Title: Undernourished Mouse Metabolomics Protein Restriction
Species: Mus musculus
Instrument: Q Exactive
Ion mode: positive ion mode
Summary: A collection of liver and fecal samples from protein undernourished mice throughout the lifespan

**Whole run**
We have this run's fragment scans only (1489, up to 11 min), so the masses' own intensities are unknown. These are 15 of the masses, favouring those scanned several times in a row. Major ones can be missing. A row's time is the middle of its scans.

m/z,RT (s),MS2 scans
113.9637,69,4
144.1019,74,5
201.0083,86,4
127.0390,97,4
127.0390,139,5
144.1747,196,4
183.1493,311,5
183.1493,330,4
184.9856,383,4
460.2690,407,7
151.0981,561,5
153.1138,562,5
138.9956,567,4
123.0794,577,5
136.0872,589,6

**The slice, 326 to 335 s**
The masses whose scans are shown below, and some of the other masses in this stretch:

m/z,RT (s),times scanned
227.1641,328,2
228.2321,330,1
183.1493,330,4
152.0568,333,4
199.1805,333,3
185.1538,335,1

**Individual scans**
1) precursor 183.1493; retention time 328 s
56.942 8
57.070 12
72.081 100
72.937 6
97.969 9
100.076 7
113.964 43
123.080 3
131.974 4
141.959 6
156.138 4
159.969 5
Ion C10H19N2O+, likely [M+H]+ of C10H18N2O; structure open. Estimated probability 0.97.
Fragment ions: 57.070 C4H9+ (loss of C6H10N2O); 72.081 C4H10N+ (loss of C6H9NO); 100.076 C5H10NO+ (loss of C5H9N); 156.138 C9H18NO+ (loss of HCN)

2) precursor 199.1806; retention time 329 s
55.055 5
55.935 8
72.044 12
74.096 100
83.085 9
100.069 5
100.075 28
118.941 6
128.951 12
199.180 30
Ion C11H23N2O+, likely [M+H]+ of C11H22N2O; structure open. Estimated probability 0.94. Likely class: Organic carbonic acids and derivatives.
Fragment ions: 55.055 C4H7+ (loss of C7H16N2O); 72.044 C3H6NO+ (loss of C8H17N); 74.096 C4H12N+ (loss of C7H11NO); 83.085 C6H11+ (loss of C5H12N2O); 100.075 C5H10NO+ (loss of C6H13N); 199.180 precursor
Candidates for C11H22N2O [M+H]+, with the chance of each: 3-cyclohexyl-1,1-diethylurea, CCN(CC)C(=O)NC1CCCCC1, p=0.20; not listed, p=0.80

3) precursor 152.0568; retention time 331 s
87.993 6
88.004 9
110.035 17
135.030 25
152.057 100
Composition C5H6N5O+; not identified further. Estimated probability 1.00.
Fragment ions: 110.035 C4H4N3O+ (loss of CH2N2); 135.030 C5H3N4O+ (loss of NH3); 152.057 precursor

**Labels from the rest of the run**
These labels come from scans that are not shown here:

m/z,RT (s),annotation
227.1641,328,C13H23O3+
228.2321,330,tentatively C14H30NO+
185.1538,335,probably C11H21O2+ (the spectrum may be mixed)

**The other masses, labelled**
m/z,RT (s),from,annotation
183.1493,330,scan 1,probably C10H18N2O [M+H]+
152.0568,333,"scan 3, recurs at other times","C5H6N5O+ (perhaps background, or a peak's tail)"
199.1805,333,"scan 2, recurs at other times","probably C11H22N2O [M+H]+ (perhaps background, or a peak's tail)"